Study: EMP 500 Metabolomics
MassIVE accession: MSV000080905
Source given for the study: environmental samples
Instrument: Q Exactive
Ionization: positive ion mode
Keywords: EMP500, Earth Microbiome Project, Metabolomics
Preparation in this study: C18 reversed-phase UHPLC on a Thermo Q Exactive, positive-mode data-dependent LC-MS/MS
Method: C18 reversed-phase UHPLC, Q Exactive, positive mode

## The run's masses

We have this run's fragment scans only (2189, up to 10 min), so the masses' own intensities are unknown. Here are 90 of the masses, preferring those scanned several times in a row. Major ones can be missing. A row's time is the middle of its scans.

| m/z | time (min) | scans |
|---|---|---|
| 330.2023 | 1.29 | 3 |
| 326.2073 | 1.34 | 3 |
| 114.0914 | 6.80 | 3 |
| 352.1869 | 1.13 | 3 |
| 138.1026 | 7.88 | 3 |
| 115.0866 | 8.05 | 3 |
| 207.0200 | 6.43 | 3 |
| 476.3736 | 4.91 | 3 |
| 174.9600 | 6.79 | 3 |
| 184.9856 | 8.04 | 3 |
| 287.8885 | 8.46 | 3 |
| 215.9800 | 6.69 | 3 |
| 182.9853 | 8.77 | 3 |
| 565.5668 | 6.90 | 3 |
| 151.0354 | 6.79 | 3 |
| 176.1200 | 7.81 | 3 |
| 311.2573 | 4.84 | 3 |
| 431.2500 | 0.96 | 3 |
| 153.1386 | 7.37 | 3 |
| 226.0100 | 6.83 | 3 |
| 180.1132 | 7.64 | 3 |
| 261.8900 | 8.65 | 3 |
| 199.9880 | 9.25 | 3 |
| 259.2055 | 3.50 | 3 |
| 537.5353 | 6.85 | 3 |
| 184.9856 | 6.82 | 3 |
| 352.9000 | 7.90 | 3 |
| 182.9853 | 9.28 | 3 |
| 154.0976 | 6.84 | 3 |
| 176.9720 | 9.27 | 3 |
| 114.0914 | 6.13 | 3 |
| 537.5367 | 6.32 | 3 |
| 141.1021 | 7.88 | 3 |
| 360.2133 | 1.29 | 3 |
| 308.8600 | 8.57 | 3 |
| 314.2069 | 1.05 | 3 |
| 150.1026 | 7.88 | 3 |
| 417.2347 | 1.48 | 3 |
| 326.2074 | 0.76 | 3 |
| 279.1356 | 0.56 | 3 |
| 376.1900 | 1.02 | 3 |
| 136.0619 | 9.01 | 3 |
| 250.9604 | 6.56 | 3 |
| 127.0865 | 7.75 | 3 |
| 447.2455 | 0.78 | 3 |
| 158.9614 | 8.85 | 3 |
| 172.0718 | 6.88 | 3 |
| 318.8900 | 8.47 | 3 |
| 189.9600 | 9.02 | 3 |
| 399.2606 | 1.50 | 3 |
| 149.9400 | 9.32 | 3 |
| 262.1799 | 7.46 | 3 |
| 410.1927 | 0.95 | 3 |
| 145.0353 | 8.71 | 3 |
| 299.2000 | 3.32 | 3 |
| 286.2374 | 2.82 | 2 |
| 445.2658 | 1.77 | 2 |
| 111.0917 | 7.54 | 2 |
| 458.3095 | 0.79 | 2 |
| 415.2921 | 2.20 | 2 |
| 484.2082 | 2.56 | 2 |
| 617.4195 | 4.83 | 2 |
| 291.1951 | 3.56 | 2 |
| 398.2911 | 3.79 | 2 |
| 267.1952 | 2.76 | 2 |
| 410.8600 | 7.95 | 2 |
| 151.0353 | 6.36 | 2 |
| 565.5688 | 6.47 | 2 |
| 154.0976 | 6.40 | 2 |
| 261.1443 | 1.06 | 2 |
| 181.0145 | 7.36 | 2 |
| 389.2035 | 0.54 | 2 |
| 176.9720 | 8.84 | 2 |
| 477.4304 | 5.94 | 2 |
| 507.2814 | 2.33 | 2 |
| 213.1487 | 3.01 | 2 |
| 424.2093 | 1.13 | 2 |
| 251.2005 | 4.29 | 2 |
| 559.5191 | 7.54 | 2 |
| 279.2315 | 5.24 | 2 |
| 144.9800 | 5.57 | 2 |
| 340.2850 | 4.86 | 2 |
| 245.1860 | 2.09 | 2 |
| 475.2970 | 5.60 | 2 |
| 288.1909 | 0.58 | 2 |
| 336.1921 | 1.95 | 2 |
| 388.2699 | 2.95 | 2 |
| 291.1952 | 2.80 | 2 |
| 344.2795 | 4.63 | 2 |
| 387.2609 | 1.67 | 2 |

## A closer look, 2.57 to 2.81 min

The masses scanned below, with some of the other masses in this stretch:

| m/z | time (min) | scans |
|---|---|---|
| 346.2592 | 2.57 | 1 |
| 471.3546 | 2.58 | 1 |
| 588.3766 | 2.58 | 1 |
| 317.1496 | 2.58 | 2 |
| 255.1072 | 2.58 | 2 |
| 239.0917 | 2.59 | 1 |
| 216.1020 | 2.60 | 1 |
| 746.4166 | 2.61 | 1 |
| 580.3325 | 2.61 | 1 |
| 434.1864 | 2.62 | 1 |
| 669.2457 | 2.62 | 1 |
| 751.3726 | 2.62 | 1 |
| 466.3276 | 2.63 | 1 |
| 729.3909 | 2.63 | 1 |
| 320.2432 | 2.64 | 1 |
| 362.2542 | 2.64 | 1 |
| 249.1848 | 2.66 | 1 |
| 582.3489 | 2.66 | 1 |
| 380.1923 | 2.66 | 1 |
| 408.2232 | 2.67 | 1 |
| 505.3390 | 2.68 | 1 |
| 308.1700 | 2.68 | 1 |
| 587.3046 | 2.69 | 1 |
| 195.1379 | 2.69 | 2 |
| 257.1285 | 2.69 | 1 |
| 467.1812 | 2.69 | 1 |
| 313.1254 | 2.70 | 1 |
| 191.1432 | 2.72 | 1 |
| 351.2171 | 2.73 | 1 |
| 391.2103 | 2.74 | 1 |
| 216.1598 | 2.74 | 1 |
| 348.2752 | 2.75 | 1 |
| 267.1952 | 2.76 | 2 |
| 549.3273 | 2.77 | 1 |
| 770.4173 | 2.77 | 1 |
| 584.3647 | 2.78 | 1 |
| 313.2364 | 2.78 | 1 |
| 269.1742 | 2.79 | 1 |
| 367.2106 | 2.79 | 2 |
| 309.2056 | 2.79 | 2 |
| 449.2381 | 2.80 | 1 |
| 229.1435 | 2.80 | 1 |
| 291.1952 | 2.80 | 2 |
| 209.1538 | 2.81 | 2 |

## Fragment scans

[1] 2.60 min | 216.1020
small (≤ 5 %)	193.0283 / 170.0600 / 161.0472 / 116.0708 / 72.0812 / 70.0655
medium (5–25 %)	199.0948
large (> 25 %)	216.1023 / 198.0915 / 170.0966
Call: Ion C13H14NO2+, likely [M+H]+ of C13H13NO2; structure open.
Annotated peaks: 116.0708 C5H10NO2+; 170.0966 C12H12N+ (CH2O2 lost); 198.0915 C13H12NO+ (H2O lost); 216.1023 precursor

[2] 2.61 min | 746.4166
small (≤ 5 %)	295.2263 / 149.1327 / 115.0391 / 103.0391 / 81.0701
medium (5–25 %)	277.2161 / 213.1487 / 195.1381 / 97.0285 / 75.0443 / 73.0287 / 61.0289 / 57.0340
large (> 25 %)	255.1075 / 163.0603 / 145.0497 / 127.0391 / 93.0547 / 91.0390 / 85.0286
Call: Small ions: 93.0547 C3H9O3+, 91.0390 C3H7O3+, 85.0286 C4H5O2+, 75.0443 C3H7O2+, 73.0287 C3H5O2+, 61.0289 C2H5O2+, 57.0340 C3H5O+.

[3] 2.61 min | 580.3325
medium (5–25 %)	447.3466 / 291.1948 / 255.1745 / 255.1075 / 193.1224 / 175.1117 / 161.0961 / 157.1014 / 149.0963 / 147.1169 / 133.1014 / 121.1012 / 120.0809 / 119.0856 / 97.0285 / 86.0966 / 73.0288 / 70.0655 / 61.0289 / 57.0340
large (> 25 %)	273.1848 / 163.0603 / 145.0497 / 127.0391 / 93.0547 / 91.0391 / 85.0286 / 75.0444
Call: Ion C27H50NO12+, likely [M+NH4]+ of C27H46O12; structure open.
Annotated peaks: 57.0340 C3H5O+; 61.0289 C2H5O2+; 73.0288 C3H5O2+; 75.0444 C3H7O2+; 85.0286 C4H5O2+; 91.0391 C3H7O3+; 93.0547 C3H9O3+; 97.0285 C5H5O2+; 119.0856 C9H11+; 121.1012 C9H13+; 127.0391 C6H7O3+; 133.1014 C10H13+; 145.0497 C6H9O4+; 147.1169 C11H15+; 149.0963 C10H13O+; 157.1014 C12H13+; 161.0961 C11H13O+; 163.0603 C6H11O5+; 175.1117 C12H15O+; 193.1224 C12H17O2+; 255.1075 C9H19O8+; 255.1745 C18H23O+; 273.1848 C18H25O2+; 291.1948 C18H27O3+

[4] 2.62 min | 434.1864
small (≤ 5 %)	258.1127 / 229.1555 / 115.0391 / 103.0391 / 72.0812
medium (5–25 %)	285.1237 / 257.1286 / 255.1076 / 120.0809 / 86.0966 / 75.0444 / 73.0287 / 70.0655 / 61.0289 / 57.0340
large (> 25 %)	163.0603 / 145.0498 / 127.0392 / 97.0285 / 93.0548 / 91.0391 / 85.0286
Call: Ion C15H32NO13+, likely [M+NH4]+ of C15H28O13; structure open. Class: Glycerolipids.
Possible structures for C15H28O13 [M+NH4]+ (probability): OCC(O)COC1OC(COC2OC(CO)C(O)C(O)C2O)C(O)C(O)C1O 0.09; OCC1OC(OCC(O)COC2OC(CO)C(O)C(O)C2O)C(O)C(O)C1O 0.05; 2-(D-glucopyranosyloxy)-3-hydroxypropyl D-galactopyranoside, OCC(COC1OC(CO)C(O)C(O)C1O)OC1OC(CO)C(O)C(O)C1O 0.04; not listed 0.82
Annotated peaks: 57.0340 C3H5O+; 61.0289 C2H5O2+; 73.0287 C3H5O2+; 75.0444 C3H7O2+; 85.0286 C4H5O2+; 91.0391 C3H7O3+; 93.0548 C3H9O3+; 97.0285 C5H5O2+; 127.0392 C6H7O3+; 145.0498 C6H9O4+; 163.0603 C6H11O5+; 255.1076 C9H19O8+

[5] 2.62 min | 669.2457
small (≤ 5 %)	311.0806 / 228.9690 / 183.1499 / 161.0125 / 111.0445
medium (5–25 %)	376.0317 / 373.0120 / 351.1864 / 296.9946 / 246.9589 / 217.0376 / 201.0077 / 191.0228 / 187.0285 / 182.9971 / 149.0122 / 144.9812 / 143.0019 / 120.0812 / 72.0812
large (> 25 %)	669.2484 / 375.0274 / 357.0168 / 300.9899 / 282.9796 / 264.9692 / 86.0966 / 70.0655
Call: Small ions: 120.0812 C8H10N+, 86.0966 C5H12N+, 72.0812 C4H10N+, 70.0655 C4H8N+.

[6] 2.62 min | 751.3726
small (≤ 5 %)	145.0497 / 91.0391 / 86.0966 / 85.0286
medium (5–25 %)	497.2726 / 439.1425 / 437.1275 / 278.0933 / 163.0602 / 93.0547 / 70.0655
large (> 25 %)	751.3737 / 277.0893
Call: Small ions: 93.0547 C3H9O3+, 70.0655 C4H8N+.

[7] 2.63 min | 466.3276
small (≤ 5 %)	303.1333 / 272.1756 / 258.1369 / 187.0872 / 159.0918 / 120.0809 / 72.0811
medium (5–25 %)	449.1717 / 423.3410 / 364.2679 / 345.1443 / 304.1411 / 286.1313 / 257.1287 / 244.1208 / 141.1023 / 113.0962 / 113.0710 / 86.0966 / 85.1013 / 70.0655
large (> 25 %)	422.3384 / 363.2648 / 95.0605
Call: Ranked ion formulas (unconfirmed): C25H44N3O5+ 0.15. Precursor loses CO2 to 422.3384. Small ions: 113.0710 C5H9N2O+, 95.0605 C5H7N2+, 86.0966 C5H12N+, 85.1013 C6H13+, 70.0655 C4H8N+.

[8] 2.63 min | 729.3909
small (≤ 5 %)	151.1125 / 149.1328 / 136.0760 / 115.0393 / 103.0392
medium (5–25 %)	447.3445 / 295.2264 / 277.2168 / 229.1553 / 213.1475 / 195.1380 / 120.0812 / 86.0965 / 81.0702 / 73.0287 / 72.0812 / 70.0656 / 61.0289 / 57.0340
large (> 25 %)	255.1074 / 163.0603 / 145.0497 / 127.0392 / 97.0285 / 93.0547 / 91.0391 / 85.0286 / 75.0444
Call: Small ions: 120.0812 C8H10N+, 93.0547 C3H9O3+, 91.0391 C3H7O3+, 86.0965 C5H12N+, 85.0286 C4H5O2+, 81.0702 C6H9+, 75.0444 C3H7O2+, 73.0287 C3H5O2+, 72.0812 C4H10N+, 70.0656 C4H8N+, 61.0289 C2H5O2+, 57.0340 C3H5O+.

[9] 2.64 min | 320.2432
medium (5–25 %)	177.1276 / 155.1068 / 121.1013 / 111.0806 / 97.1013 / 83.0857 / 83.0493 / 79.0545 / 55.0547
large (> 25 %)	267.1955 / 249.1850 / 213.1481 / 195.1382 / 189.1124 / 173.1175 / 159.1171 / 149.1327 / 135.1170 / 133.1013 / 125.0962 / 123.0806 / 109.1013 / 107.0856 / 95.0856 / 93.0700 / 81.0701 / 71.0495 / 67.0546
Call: Ion formula C16H34NO5+; adduct and structure open.
Annotated peaks: 55.0547 C4H7+; 67.0546 C5H7+; 71.0495 C4H7O+; 79.0545 C6H7+; 81.0701 C6H9+; 83.0493 C5H7O+; 83.0857 C6H11+; 93.0700 C7H9+; 95.0856 C7H11+; 97.1013 C7H13+; 107.0856 C8H11+; 109.1013 C8H13+; 111.0806 C7H11O+; 121.1013 C9H13+; 123.0806 C8H11O+; 125.0962 C8H13O+; 133.1013 C10H13+; 135.1170 C10H15+; 149.1327 C11H17+; 155.1068 C9H15O2+; 159.1171 C12H15+; 173.1175 C9H17O3+; 189.1124 C9H17O4+; 249.1850 C16H25O2+; 267.1955 C16H27O3+ (2 H2O + NH3 lost)

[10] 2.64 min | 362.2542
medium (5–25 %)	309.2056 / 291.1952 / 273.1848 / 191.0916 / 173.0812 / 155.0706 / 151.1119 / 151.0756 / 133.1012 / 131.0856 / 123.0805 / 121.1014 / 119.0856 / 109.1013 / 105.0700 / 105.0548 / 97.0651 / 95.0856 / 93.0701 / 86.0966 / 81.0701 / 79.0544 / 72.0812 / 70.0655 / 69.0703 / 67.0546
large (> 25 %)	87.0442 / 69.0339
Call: Ion formula probably C18H36NO6+.
Annotated peaks: 67.0546 C5H7+; 69.0339 C4H5O+; 69.0703 C5H9+; 70.0655 C4H8N+; 72.0812 C4H10N+; 79.0544 C6H7+; 81.0701 C6H9+; 86.0966 C5H12N+; 87.0442 C4H7O2+; 93.0701 C7H9+; 95.0856 C7H11+; 97.0651 C6H9O+; 105.0548 C4H9O3+; 105.0700 C8H9+; 109.1013 C8H13+; 119.0856 C9H11+; 121.1014 C9H13+; 123.0805 C8H11O+; 131.0856 C10H11+; 133.1012 C10H13+; 151.0756 C9H11O2+; 151.1119 C10H15O+; 155.0706 C8H11O3+; 173.0812 C8H13O4+; 191.0916 C8H15O5+; 273.1848 C18H25O2+; 291.1952 C18H27O3+; 309.2056 C18H29O4+ (2 H2O + NH3 lost)

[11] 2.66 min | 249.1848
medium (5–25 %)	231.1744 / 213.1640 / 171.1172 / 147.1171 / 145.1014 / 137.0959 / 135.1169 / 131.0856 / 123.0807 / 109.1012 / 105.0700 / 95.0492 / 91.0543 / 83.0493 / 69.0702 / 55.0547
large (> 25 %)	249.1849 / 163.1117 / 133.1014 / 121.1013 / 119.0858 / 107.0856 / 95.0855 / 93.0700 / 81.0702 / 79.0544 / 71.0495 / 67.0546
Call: Precursor loses H2O to 231.1744, 2 H2O to 213.1640. Small ions: 147.1171 C11H15+, 145.1014 C11H13+, 135.1169 C10H15+, 133.1014 C10H13+, 131.0856 C10H11+, 121.1013 C9H13+, 119.0858 C9H11+, 109.1012 C8H13+, 107.0856 C8H11+, 105.0700 C8H9+, 95.0855 C7H11+, 93.0700 C7H9+, 91.0543 C7H7+, 81.0702 C6H9+, 79.0544 C6H7+, 69.0702 C5H9+, 67.0546 C5H7+, 55.0547 C4H7+.

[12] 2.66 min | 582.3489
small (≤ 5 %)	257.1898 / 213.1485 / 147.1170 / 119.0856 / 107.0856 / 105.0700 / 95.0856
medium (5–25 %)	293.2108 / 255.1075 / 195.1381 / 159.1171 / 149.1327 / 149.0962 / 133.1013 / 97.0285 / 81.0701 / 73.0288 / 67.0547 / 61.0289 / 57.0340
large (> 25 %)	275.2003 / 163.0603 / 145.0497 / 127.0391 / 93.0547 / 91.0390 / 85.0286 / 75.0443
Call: Ion C27H52NO12+, likely [M+NH4]+ of C27H48O12; structure open.
Annotated peaks: 57.0340 C3H5O+; 61.0289 C2H5O2+; 67.0547 C5H7+; 73.0288 C3H5O2+; 75.0443 C3H7O2+; 81.0701 C6H9+; 85.0286 C4H5O2+; 91.0390 C3H7O3+; 93.0547 C3H9O3+; 95.0856 C7H11+; 97.0285 C5H5O2+; 105.0700 C8H9+; 107.0856 C8H11+; 119.0856 C9H11+; 127.0391 C6H7O3+; 133.1013 C10H13+; 145.0497 C6H9O4+; 147.1170 C11H15+; 149.0962 C10H13O+; 149.1327 C11H17+; 159.1171 C12H15+; 163.0603 C6H11O5+; 195.1381 C12H19O2+; 213.1485 C12H21O3+; 255.1075 C9H19O8+; 257.1898 C18H25O+; 275.2003 C18H27O2+; 293.2108 C18H29O3+

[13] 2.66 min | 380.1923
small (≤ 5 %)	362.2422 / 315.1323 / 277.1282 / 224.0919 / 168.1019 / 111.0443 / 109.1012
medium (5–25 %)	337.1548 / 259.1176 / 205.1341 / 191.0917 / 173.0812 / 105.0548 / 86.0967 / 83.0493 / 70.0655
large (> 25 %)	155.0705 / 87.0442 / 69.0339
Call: [M+NH4]+ of C16H26O9, probably CC(O)CC(=O)OC(C)CC(=O)OC(C)CC(=O)OC(C)CC(=O)O. Class: Carboxylic acids and derivatives.
Possible structures for C16H26O9 [M+NH4]+ (probability): CC(O)CC(=O)OC(C)CC(=O)OC(C)CC(=O)OC(C)CC(=O)O 0.75; not listed 0.25
Annotated peaks: 69.0339 C4H5O+; 83.0493 C5H7O+; 87.0442 C4H7O2+; 105.0548 C4H9O3+; 109.1012 C8H13+; 111.0443 C6H7O2+; 155.0705 C8H11O3+; 173.0812 C8H13O4+; 191.0917 C8H15O5+; 259.1176 C12H19O6+

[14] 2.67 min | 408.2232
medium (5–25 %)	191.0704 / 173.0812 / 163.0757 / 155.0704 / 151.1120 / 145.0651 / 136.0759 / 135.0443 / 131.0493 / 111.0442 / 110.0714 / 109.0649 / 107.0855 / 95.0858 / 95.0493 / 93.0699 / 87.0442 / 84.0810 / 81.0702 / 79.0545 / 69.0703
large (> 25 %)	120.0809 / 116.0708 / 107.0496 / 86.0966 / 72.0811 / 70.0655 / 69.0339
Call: Ion formula C18H34NO9+; adduct and structure open. Class: Carboxylic acids and derivatives. A better scan would help confirm this.
Annotated peaks: 69.0339 C4H5O+; 69.0703 C5H9+; 79.0545 C6H7+; 81.0702 C6H9+; 87.0442 C4H7O2+; 93.0699 C7H9+; 95.0493 C6H7O+; 95.0858 C7H11+; 107.0496 C7H7O+; 107.0855 C8H11+; 109.0649 C7H9O+; 111.0442 C6H7O2+; 131.0493 C9H7O+; 135.0443 C8H7O2+; 145.0651 C10H9O+; 151.1120 C10H15O+; 155.0704 C8H11O3+; 163.0757 C10H11O2+; 173.0812 C8H13O4+; 191.0704 C11H11O3+

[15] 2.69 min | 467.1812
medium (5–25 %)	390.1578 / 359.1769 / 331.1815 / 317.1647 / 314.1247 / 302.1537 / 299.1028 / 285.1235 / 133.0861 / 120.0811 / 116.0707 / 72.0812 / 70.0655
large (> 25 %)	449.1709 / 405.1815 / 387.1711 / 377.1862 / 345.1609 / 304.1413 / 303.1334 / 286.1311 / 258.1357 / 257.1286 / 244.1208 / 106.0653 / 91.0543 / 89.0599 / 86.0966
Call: Ion C25H27N2O7+, likely [M+H]+ of C25H26N2O7; structure open.
Annotated peaks: 70.0655 C4H8N+; 72.0812 C4H10N+; 86.0966 C5H12N+; 91.0543 C7H7+; 106.0653 C7H8N+; 116.0707 C5H10NO2+; 120.0811 C8H10N+; 244.1208 C14H16N2O2+•; 257.1286 C15H17N2O2+; 258.1357 C15H18N2O2+•; 285.1235 C16H17N2O3+; 286.1311 C16H18N2O3+•; 299.1028 C16H15N2O4+; 302.1537 C21H20NO+; 303.1334 C16H19N2O4+; 314.1247 C14H20NO7+; 317.1647 C21H21N2O+; 331.1815 C22H23N2O+; 345.1609 C22H21N2O2+; 359.1769 C23H23N2O2+; 377.1862 C23H25N2O3+ (C2H2O4 lost); 387.1711 C24H23N2O3+ (CH4O4 lost); 405.1815 C24H25N2O4+ (CH2O3 lost); 449.1709 C25H25N2O6+ (H2O lost)

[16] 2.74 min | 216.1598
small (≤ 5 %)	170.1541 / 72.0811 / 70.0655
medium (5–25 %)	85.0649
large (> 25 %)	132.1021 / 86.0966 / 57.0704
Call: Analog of Leu-C7:0 (CCCCCCC(=O)NC(CC(C)C)C(=O)O); mass difference -28.0313, -C2H4. 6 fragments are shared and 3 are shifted. That gives C11H21NO3 ([M+H]+).
Annotated peaks: 57.0704 C4H9+; 85.0649 C5H9O+; 86.0966 C5H12N+; 132.1021 C6H14NO2+ (C5H8O lost); 170.1541 C10H20NO+ (CH2O2 lost)

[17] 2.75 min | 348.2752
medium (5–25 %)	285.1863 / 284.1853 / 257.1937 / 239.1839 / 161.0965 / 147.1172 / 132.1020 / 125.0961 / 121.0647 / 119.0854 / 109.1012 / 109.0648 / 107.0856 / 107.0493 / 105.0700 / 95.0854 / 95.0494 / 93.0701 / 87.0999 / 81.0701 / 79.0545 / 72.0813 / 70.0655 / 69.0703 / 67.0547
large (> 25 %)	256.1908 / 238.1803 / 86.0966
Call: Ranked ion formulas (unconfirmed): C18H38NO5+ 0.14. Small ions: 147.1172 C11H15+, 119.0854 C9H11+, 109.1012 C8H13+, 107.0856 C8H11+, 105.0700 C8H9+, 95.0854 C7H11+, 93.0701 C7H9+, 86.0966 C5H12N+, 81.0701 C6H9+, 79.0545 C6H7+, 72.0813 C4H10N+, 70.0655 C4H8N+, 69.0703 C5H9+, 67.0547 C5H7+.

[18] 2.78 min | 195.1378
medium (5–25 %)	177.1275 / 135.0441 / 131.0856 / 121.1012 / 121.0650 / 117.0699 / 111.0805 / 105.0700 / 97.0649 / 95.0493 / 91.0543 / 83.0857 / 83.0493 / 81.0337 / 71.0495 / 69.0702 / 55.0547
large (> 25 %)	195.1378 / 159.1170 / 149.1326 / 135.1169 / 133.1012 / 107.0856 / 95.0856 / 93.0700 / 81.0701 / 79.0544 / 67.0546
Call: Ion formula C12H19O2+; adduct and structure open.
Annotated peaks: 55.0547 C4H7+; 67.0546 C5H7+; 69.0702 C5H9+; 71.0495 C4H7O+; 79.0544 C6H7+; 81.0337 C5H5O+; 81.0701 C6H9+; 83.0493 C5H7O+; 83.0857 C6H11+; 91.0543 C7H7+; 93.0700 C7H9+; 95.0493 C6H7O+; 95.0856 C7H11+; 97.0649 C6H9O+ (C6H10O lost); 105.0700 C8H9+ (C4H10O2 lost); 107.0856 C8H11+ (C4H8O2 lost); 111.0805 C7H11O+ (C5H8O lost); 117.0699 C9H9+; 121.0650 C8H9O+ (C4H10O lost); 121.1012 C9H13+ (C3H6O2 lost); 131.0856 C10H11+; 133.1012 C10H13+ (C2H6O2 lost); 135.1169 C10H15+ (C2H4O2 lost); 149.1326 C11H17+ (CH2O2 lost); 159.1170 C12H15+ (2 H2O lost); 177.1275 C12H17O+ (H2O lost); 195.1378 precursor

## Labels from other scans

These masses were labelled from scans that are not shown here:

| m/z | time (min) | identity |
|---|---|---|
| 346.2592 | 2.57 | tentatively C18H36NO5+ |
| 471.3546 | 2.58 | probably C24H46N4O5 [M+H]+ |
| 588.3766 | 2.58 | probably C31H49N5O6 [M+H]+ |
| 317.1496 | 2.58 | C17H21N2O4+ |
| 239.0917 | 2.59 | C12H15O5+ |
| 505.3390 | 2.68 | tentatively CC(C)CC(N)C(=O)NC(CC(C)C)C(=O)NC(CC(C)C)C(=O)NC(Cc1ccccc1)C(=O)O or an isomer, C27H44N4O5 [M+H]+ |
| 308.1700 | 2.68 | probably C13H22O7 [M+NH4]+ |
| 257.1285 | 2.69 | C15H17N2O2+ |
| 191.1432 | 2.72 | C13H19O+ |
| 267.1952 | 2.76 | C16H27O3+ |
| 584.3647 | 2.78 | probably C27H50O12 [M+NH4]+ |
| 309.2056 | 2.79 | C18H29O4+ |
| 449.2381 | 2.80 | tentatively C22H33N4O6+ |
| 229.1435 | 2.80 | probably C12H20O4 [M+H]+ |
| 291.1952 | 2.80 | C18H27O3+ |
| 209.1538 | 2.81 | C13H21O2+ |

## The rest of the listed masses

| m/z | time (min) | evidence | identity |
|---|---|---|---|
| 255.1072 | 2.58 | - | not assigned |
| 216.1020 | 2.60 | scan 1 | probably C13H13NO2 [M+H]+ |
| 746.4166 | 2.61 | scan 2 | not assigned |
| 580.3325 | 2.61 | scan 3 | probably C27H46O12 [M+NH4]+ |
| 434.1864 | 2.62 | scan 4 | probably C15H28O13 [M+NH4]+ |
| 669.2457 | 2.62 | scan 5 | not assigned |
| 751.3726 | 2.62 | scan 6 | not assigned |
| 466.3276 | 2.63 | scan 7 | not assigned |
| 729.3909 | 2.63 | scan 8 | not assigned |
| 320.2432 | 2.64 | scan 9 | C16H34NO5+ |
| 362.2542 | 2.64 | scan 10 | tentatively C18H36NO6+ |
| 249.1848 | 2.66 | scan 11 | not assigned |
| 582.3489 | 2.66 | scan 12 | probably C27H48O12 [M+NH4]+ |
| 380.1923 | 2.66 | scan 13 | likely CC(O)CC(=O)OC(C)CC(=O)OC(C)CC(=O)OC(C)CC(=O)O, C16H26O9 [M+NH4]+ |
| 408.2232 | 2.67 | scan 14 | probably C18H34NO9+ |
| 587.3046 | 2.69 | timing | probably [M+Na]+ of the molecule that gives 582.3489 (C27H48O12) |
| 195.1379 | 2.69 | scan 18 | C12H19O2+ |
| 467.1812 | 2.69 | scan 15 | probably C25H26N2O7 [M+H]+ |
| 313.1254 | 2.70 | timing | probably [M+Na]+ of the molecule that gives 308.1700 (C13H22O7) |
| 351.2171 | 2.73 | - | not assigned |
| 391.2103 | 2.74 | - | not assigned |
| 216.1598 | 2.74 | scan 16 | probably C11H21NO3 [M+H]+ |
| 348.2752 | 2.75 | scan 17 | not assigned |
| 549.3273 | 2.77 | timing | probably [M+H-H2O]+ of the molecule that gives 584.3647 (C27H50O12) |
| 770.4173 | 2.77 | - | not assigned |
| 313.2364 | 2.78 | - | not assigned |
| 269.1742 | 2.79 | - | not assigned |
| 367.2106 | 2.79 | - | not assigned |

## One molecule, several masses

- At 2.66 min, 2 masses probably come from one molecule, C27H48O12: 582.3489 [M+NH4]+ and 587.3046 [M+Na]+.
- At 2.68 min, 2 masses probably come from one molecule, C13H22O7: 308.1700 [M+NH4]+ and 313.1254 [M+Na]+.
- At 2.78 min, 2 masses probably come from one molecule, C27H50O12: 584.3647 [M+NH4]+ and 549.3273 [M+H-H2O]+.